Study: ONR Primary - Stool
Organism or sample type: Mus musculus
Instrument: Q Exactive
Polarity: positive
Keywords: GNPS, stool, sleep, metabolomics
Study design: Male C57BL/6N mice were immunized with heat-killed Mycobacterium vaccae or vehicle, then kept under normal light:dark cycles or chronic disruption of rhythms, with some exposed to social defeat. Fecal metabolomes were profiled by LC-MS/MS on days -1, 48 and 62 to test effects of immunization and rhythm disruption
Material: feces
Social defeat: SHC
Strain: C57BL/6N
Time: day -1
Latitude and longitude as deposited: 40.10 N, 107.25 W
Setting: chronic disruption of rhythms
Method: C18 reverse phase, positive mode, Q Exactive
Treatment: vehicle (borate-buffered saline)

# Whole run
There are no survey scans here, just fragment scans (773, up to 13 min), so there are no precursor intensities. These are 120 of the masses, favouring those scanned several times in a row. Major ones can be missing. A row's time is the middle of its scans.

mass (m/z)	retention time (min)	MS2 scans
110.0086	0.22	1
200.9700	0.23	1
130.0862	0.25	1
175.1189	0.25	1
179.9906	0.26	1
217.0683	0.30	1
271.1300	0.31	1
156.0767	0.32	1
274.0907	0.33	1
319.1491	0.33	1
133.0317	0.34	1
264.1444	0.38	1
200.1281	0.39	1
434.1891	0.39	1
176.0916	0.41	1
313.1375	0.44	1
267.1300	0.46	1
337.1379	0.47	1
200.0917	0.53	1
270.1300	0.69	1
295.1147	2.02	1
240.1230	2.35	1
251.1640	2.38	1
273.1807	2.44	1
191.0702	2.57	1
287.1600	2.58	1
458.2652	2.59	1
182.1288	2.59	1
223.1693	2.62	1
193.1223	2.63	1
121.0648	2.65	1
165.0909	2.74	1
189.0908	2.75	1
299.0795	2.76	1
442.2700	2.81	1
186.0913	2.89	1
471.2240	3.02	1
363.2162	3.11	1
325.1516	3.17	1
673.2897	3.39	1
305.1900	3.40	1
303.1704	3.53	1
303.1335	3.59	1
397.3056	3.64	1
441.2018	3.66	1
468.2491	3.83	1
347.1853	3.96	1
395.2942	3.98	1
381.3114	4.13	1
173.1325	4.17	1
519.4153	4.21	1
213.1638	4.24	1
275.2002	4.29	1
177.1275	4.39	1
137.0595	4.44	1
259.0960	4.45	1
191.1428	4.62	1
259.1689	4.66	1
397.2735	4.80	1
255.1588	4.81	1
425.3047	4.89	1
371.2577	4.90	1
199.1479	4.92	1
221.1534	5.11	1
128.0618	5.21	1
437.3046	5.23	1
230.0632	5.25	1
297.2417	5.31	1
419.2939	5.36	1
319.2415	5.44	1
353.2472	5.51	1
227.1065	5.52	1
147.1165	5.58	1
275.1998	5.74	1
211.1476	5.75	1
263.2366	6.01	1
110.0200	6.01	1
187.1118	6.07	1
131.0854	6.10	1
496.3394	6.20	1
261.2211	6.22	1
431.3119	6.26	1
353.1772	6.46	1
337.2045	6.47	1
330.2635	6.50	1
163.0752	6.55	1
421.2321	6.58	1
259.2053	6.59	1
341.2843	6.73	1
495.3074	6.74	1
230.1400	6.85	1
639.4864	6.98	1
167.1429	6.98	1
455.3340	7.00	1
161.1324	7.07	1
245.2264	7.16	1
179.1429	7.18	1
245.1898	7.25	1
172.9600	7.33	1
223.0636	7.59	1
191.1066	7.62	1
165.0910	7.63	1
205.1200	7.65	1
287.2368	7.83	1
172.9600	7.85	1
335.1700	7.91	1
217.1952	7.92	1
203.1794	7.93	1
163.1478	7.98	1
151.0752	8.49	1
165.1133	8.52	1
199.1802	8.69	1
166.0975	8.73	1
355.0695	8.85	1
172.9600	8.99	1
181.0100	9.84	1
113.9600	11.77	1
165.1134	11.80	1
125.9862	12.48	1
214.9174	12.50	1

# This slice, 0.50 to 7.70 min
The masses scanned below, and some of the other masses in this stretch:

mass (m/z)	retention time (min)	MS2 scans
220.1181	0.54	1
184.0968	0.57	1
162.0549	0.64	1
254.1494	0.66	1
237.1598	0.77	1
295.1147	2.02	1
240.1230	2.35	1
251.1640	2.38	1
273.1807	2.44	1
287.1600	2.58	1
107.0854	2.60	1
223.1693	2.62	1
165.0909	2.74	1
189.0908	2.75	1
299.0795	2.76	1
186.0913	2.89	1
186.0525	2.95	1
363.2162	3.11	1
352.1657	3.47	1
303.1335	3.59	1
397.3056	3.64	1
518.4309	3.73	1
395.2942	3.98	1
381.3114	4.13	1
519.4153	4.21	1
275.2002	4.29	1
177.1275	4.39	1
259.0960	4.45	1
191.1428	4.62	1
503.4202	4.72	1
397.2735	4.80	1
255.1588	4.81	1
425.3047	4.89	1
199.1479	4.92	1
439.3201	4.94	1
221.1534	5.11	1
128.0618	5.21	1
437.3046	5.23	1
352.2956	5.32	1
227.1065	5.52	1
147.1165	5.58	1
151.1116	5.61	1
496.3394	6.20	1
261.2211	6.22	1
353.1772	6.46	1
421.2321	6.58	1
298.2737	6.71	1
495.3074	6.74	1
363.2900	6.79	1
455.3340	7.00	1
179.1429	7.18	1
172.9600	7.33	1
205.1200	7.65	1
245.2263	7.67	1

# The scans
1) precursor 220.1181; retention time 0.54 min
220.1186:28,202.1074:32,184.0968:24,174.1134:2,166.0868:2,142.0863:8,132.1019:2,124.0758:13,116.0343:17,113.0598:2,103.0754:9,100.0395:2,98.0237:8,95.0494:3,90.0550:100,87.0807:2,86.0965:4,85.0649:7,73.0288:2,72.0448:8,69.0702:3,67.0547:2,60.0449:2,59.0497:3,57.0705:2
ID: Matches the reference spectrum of pantothenic acid. Formula C9H17NO5, ion [M+H]+, structure CC(C)(CO)C(O)C(=O)NCCC(=O)O.
Fragment ions:
  m/z 220.1186 precursor
  m/z 202.1074 C9H16NO4+ loss of H2O
  m/z 184.0968 C9H14NO3+ loss of 2 H2O
  m/z 174.1134 C8H16NO3+ loss of CH2O2
  m/z 166.0868 C9H12NO2+ loss of 3 H2O
  m/z 142.0863 C7H12NO2+ loss of C2H6O3
  m/z 124.0758 C7H10NO+
  m/z 116.0343 C4H6NO3+ from *C(=O)NCCC(=O)O
  m/z 113.0598 C6H9O2+
  m/z 103.0754 C5H11O2+ from *C(O)C(C)(C)CO
  m/z 100.0395 C4H6NO2+
  m/z 98.0237 C4H4NO2+
  m/z 95.0494 C6H7O+
  m/z 90.0550 C3H8NO2+
  m/z 87.0807 C5H11O+
  m/z 86.0965 C5H12N+
  m/z 85.0649 C5H9O+
  m/z 73.0288 C3H5O2+
  m/z 72.0448 C3H6NO+
  m/z 69.0702 C5H9+
  m/z 67.0547 C5H7+
  m/z 59.0497 C3H7O+
  m/z 57.0705 C4H9+

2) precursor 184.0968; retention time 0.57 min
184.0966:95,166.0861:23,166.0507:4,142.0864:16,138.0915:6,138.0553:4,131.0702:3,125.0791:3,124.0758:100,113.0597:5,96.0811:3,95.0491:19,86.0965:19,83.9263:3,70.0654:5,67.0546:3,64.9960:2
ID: Comes out with scan 1, and together they fit one molecule, C9H17NO5, as [M+H]+ there and [M+H-2H2O]+ here. So this ion is probably C9H14NO3+.
Fragment ions:
  m/z 184.0966 precursor
  m/z 166.0861 C9H12NO2+ loss of H2O
  m/z 142.0864 C7H12NO2+ loss of C2H2O
  m/z 138.0915 C8H12NO+ loss of CH2O2
  m/z 124.0758 C7H10NO+ loss of C2H4O2
  m/z 113.0597 C6H9O2+ loss of C3H5NO
  m/z 95.0491 C6H7O+ loss of C3H7NO2
  m/z 86.0965 C5H12N+ loss of C4H2O3
  m/z 70.0654 C4H8N+

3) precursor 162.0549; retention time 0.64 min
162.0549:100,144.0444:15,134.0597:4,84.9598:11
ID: Likely formula C9H7NO2 ([M+H]+, ion C9H8NO2+). (p = 0.98).
Fragment ions:
  m/z 162.0549 precursor
  m/z 144.0444 C9H6NO+ loss of H2O
  m/z 134.0597 C8H8NO+ loss of CO

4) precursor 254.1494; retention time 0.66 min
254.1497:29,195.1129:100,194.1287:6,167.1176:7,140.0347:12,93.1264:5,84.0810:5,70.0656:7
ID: Likely formula C12H19N3O3 ([M+H]+, ion C12H20N3O3+). (p = 0.95).
Fragment ions:
  m/z 254.1497 precursor
  m/z 195.1129 C10H15N2O2+ loss of C2H5NO
  m/z 194.1287 C10H16N3O+ loss of C2H4O2
  m/z 167.1176 C9H15N2O+ loss of C3H5NO2
  m/z 140.0347 C6H6NO3+
  m/z 84.0810 C5H10N+
  m/z 70.0656 C4H8N+
Possible structures for C12H19N3O3 [M+H]+ (probability):
  CC(=O)NCCCC1NC(=O)C2CCCN2C1=O (in silico) (0.22)
  something else (0.78)

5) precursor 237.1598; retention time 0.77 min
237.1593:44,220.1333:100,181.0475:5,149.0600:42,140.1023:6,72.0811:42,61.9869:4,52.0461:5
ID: Likely formula C13H20N2O2 ([M+H]+, ion C13H21N2O2+). (p = 0.95). Likely class: Benzene and substituted derivatives.
Fragment ions:
  m/z 237.1593 precursor
  m/z 220.1333 C13H18NO2+ loss of NH3
  m/z 149.0600 C9H9O2+ loss of C4H12N2
  m/z 72.0811 C4H10N+
Possible structures for C13H20N2O2 [M+H]+ (probability):
  N-(4-aminobutyl)-3-(2-hydroxyphenyl)propanamide, NCCCCNC(=O)CCc1ccccc1O (0.10)
  N-(4-aminobutyl)-3-(4-hydroxyphenyl)propanimidic acid, NCCCCNC(=O)CCc1ccc(O)cc1 (0.08)
  NCCCCNC(=O)CCc1cccc(O)c1 (in silico) (0.03)
  something else (0.79)

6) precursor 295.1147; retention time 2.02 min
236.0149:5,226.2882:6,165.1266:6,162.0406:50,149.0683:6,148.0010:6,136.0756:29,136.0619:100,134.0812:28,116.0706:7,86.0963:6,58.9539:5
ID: Likely formula C11H14N6O4 ([M+H]+, ion C11H15N6O4+). (p = 0.96).
Fragment ions:
  m/z 162.0406 C6H4N5O+
  m/z 136.0756 C8H10NO+
  m/z 136.0619 C5H6N5+
  m/z 134.0812 C5H12NO3+
  m/z 116.0706 C5H10NO2+
  m/z 86.0963 C5H12N+
Possible structures for C11H14N6O4 [M+H]+ (probability):
  COC(=O)C(NC(=O)Nc1ncnc2nc[nH]c12)C(C)O (in silico) (0.21)
  something else (0.79)

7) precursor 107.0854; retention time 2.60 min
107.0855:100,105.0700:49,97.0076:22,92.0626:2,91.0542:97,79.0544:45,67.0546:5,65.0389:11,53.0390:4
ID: Ion formula C8H11+; adduct and structure open. (p = 1.00).
Fragment ions:
  m/z 107.0855 precursor
  m/z 91.0542 C7H7+ loss of CH4
  m/z 79.0544 C6H7+ loss of C2H4
  m/z 67.0546 C5H7+ loss of C3H4
  m/z 65.0389 C5H5+ loss of C3H6

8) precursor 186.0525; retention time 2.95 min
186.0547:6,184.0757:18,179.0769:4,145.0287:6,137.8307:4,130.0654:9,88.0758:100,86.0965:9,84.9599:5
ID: Likely formula C4H12NO5P ([M+H]+, ion C4H13NO5P+). A better scan would help confirm this. (p = 0.84).
Fragment ions:
  m/z 186.0547 precursor
  m/z 88.0758 C4H10NO+ loss of H3PO4
Possible structures for C4H12NO5P [M+H]+ (probability):
  2-(2-hydroxyethylamino)ethyl dihydrogen phosphate, O=P(O)(O)OCCNCCO (0.12)
  CNCC(O)COP(=O)(O)O (in silico) (0.06)
  something else (0.82)

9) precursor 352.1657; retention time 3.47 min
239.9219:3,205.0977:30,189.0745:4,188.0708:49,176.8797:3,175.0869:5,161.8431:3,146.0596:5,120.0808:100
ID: H-phe-trp-oh, C20H21N3O3, [M+H]+, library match (level 2). SMILES NC(Cc1ccccc1)C(=O)NC(Cc1c[nH]c2ccccc12)C(=O)O.
Fragment ions:
  m/z 205.0977 C11H13N2O2+ from *NC(Cc1c[nH]c2ccccc12)C(=O)O
  m/z 188.0708 C11H10NO2+ from *C(Cc1c[nH]c2ccccc12)C(=O)O
  m/z 175.0869 C10H11N2O+
  m/z 146.0596 C9H8NO+
  m/z 120.0808 C8H10N+ phenylalanine immonium

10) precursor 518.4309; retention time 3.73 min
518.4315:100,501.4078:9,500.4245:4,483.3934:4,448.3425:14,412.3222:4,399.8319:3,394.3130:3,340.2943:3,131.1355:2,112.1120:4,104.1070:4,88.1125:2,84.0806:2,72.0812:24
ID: Ion formula C31H56N3O3+; adduct and structure open.

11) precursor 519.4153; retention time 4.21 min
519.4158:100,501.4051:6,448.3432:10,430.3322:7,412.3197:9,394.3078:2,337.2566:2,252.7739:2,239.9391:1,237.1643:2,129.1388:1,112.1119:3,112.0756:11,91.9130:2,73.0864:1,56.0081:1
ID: Best ion formula, uncertain: C31H55N2O4+. (p = 0.85).
Fragment ions:
  m/z 519.4158 precursor
  m/z 501.4051 C31H53N2O3+ loss of H2O
  m/z 448.3432 C27H46NO4+ loss of C4H9N
  m/z 430.3322 C27H44NO3+ loss of C4H11NO
  m/z 394.3078 C24H42O4+•
  m/z 237.1643 C18H21+
  m/z 129.1388 C7H17N2+
  m/z 112.1119 C7H14N+
  m/z 112.0756 C6H10NO+

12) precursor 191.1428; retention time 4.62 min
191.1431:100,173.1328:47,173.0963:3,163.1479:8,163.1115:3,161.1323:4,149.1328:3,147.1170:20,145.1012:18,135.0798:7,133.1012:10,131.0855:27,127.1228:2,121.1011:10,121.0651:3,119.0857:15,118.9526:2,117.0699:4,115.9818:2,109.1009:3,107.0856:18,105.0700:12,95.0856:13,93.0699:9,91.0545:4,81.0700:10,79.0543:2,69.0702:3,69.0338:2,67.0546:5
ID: Level 3: related to the [M+H]+ ion of b-Caryophyllene oxide, C=C1CCC2OC2(C)CCC2C1CC2(C)C, with -C2H6 (-30.0470 Da). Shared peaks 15, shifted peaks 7. So [M+H]+ of C13H18O. The scaffold is a hypothesis.
Fragment ions:
  m/z 191.1431 precursor
  m/z 173.1328 C13H17+ loss of H2O
  m/z 163.1479 C12H19+ loss of CO
  m/z 161.1323 C12H17+ loss of CH2O
  m/z 149.1328 C11H17+ loss of C2H2O
  m/z 147.1170 C11H15+ loss of C2H4O
  m/z 145.1012 C11H13+ loss of C2H6O
  m/z 135.0798 C9H11O+ loss of C4H8
  m/z 133.1012 C10H13+ loss of C3H6O
  m/z 131.0855 C10H11+ loss of C3H8O
  m/z 121.1011 C9H13+ loss of C4H6O
  m/z 121.0651 C8H9O+ loss of C5H10
  m/z 119.0857 C9H11+ loss of C4H8O
  m/z 117.0699 C9H9+ loss of C4H10O
  m/z 109.1009 C8H13+ loss of C5H6O
  m/z 107.0856 C8H11+ loss of C5H8O
  m/z 105.0700 C8H9+ loss of C5H10O
  m/z 95.0856 C7H11+ loss of C6H8O
  m/z 93.0699 C7H9+ loss of C6H10O
  m/z 91.0545 C7H7+
  m/z 81.0700 C6H9+
  m/z 79.0543 C6H7+
  m/z 69.0702 C5H9+
  m/z 67.0546 C5H7+

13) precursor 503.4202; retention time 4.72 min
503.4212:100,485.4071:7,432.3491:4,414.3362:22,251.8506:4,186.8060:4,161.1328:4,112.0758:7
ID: Best ion formula, uncertain: C31H55N2O3+. (p = 0.84).
Fragment ions:
  m/z 503.4212 precursor
  m/z 432.3491 C27H46NO3+ loss of C4H9N
  m/z 414.3362 C27H44NO2+ loss of C4H11NO
  m/z 161.1328 C12H17+
  m/z 112.0758 C6H10NO+
Possible structures for C31H54N2O3 [M+H]+ (probability):
  CC(CCC(=O)NCCCN1CCCC1)C1CCC2C3C(O)CC4CC(O)CCC4(C)C3CCC12C (0.25)
  CC(CCC(=O)NCCN1CCCCC1)C1CCC2C3CCC4CC(O)CCC4(C)C3CC(O)C12C (0.18)
  COC(=O)CCC(C)C1CCC2C3CCC4CC(NCCN5CCCC5)CCC4(C)C3CC(O)C12C (0.14)
  something else (0.43)

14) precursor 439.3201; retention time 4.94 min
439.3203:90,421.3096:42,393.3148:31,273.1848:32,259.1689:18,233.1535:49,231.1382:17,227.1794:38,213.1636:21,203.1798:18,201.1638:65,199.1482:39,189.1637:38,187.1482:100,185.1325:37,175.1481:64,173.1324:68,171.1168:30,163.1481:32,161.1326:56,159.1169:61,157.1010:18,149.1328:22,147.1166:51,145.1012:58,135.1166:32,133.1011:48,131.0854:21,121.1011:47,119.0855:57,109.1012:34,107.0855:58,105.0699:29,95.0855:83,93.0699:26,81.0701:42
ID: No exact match. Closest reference: 3-Hydroxy-11-ursen-28,13-olide, CC1CCC23CCC4(C)C5(C)CCC6C(C)(C)C(O)CCC6(C)C5C=CC4(OC2=O)C3C1C ([M+H-H2O]+ 437.3414), shifted by +1.9793 (+O -CH2). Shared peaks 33, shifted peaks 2. That gives C29H43O3+. The link is tentative.
Fragment ions:
  m/z 439.3203 precursor
  m/z 393.3148 C28H41O+ loss of CH2O2
  m/z 231.1382 C15H19O2+
  m/z 213.1636 C16H21+
  m/z 203.1798 C15H23+
  m/z 201.1638 C15H21+
  m/z 199.1482 C15H19+
  m/z 189.1637 C14H21+
  m/z 187.1482 C14H19+
  m/z 185.1325 C14H17+
  m/z 175.1481 C13H19+
  m/z 173.1324 C13H17+
  m/z 171.1168 C13H15+
  m/z 163.1481 C12H19+
  m/z 161.1326 C12H17+
  m/z 159.1169 C12H15+
  m/z 157.1010 C12H13+
  m/z 149.1328 C11H17+
  m/z 147.1166 C11H15+
  m/z 145.1012 C11H13+
  m/z 135.1166 C10H15+
  m/z 133.1011 C10H13+
  m/z 131.0854 C10H11+
  m/z 121.1011 C9H13+
  m/z 119.0855 C9H11+
  m/z 109.1012 C8H13+
  m/z 107.0855 C8H11+
  m/z 105.0699 C8H9+
  m/z 95.0855 C7H11+
  m/z 93.0699 C7H9+
  m/z 81.0701 C6H9+

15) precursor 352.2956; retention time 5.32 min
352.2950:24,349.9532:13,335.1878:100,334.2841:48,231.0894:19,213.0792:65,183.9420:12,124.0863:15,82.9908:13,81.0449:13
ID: Fragments with one fitting formula: 124.0863 C6H10N3+, 81.0449 C4H5N2+. No confident formula. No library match.

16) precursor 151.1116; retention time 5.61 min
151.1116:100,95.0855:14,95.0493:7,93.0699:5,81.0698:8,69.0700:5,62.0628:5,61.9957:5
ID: Likely formula C10H14O ([M+H]+, ion C10H15O+). (p = 0.95).
Fragment ions:
  m/z 151.1116 precursor
  m/z 95.0855 C7H11+ loss of C3H4O
  m/z 95.0493 C6H7O+ loss of C4H8
  m/z 93.0699 C7H9+ loss of C3H6O
  m/z 81.0698 C6H9+ loss of C4H6O
  m/z 69.0700 C5H9+ loss of C5H6O
Possible structures for C10H14O [M+H]+ (probability):
  Myrtenal, CC1(C)C2CC=C(C=O)C1C2 (0.29)
  something else (0.71)

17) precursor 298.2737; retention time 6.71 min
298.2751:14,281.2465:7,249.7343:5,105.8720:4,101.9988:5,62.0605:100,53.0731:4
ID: Level 3: NAE 16:1 | C18H35NO2 | [M+H]+.
Fragment ions:
  m/z 298.2751 precursor
  m/z 281.2465 C18H33O2+ loss of NH3
  m/z 62.0605 C2H8NO+

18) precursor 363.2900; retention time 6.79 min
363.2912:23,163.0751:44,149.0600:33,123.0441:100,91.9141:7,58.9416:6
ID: Ion formula C23H39O3+; adduct and structure open. A better scan would help confirm this. (p = 0.91).
Fragment ions:
  m/z 363.2912 precursor
  m/z 163.0751 C10H11O2+
  m/z 149.0600 C9H9O2+
  m/z 123.0441 C7H7O2+

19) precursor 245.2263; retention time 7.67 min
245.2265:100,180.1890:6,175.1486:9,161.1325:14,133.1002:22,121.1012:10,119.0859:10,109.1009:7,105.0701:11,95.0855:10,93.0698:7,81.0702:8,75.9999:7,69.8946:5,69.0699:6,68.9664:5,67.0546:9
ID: Ion formula C18H29+; adduct and structure open. (p = 0.96).
Fragment ions:
  m/z 245.2265 precursor
  m/z 175.1486 C13H19+ loss of C5H10
  m/z 161.1325 C12H17+ loss of C6H12
  m/z 121.1012 C9H13+
  m/z 119.0859 C9H11+
  m/z 109.1009 C8H13+
  m/z 105.0701 C8H9+
  m/z 95.0855 C7H11+
  m/z 93.0698 C7H9+
  m/z 81.0702 C6H9+
  m/z 69.0699 C5H9+
  m/z 67.0546 C5H7+

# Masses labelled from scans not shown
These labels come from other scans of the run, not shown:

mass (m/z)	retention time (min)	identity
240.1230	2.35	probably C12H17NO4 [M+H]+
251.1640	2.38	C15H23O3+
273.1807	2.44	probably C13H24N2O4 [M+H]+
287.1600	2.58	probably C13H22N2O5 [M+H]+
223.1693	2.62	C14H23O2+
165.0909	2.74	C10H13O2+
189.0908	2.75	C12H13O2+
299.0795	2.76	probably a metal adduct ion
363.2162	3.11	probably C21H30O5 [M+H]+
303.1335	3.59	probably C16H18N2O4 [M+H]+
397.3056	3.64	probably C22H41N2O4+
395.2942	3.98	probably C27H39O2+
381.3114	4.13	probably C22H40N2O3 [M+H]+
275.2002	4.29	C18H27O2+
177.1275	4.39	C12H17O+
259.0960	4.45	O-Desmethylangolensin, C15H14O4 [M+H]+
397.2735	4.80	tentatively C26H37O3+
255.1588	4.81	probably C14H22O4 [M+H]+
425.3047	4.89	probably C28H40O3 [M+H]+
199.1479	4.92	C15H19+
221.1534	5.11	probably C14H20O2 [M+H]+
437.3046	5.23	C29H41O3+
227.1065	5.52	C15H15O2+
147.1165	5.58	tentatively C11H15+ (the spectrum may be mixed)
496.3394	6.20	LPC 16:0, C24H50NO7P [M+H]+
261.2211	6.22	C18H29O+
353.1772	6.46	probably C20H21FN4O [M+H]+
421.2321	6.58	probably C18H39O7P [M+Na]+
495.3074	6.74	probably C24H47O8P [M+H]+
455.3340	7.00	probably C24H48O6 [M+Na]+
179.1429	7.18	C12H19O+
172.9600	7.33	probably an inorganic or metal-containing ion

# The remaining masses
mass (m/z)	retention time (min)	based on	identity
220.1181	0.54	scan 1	putatively pantothenic acid, C9H17NO5 [M+H]+
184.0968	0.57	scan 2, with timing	probably [M+H-2H2O]+ of the molecule that gives 220.1181 (putatively pantothenic acid)
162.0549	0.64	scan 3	probably C9H7NO2 [M+H]+
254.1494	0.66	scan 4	probably C12H19N3O3 [M+H]+
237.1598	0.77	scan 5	probably C13H20N2O2 [M+H]+
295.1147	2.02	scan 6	probably C11H14N6O4 [M+H]+
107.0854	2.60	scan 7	C8H11+
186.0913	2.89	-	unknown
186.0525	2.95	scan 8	probably C4H12NO5P [M+H]+
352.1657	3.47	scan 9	putatively H-phe-trp-oh, C20H21N3O3 [M+H]+
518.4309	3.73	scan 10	probably C31H56N3O3+
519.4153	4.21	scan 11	tentatively C31H55N2O4+
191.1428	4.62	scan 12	probably C13H18O [M+H]+
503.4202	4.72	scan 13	tentatively C31H55N2O3+
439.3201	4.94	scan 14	C29H43O3+
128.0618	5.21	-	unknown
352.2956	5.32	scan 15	unknown
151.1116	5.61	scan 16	probably C10H14O [M+H]+
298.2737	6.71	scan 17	NAE 16:1, C18H35NO2 [M+H]+
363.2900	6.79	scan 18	probably C23H39O3+
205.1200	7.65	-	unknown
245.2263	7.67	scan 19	C18H29+

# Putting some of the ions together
- At 0.54 min, 2 masses probably come from one molecule, putatively pantothenic acid (C9H17NO5): 220.1181 [M+H]+ and 184.0968 [M+H-2H2O]+.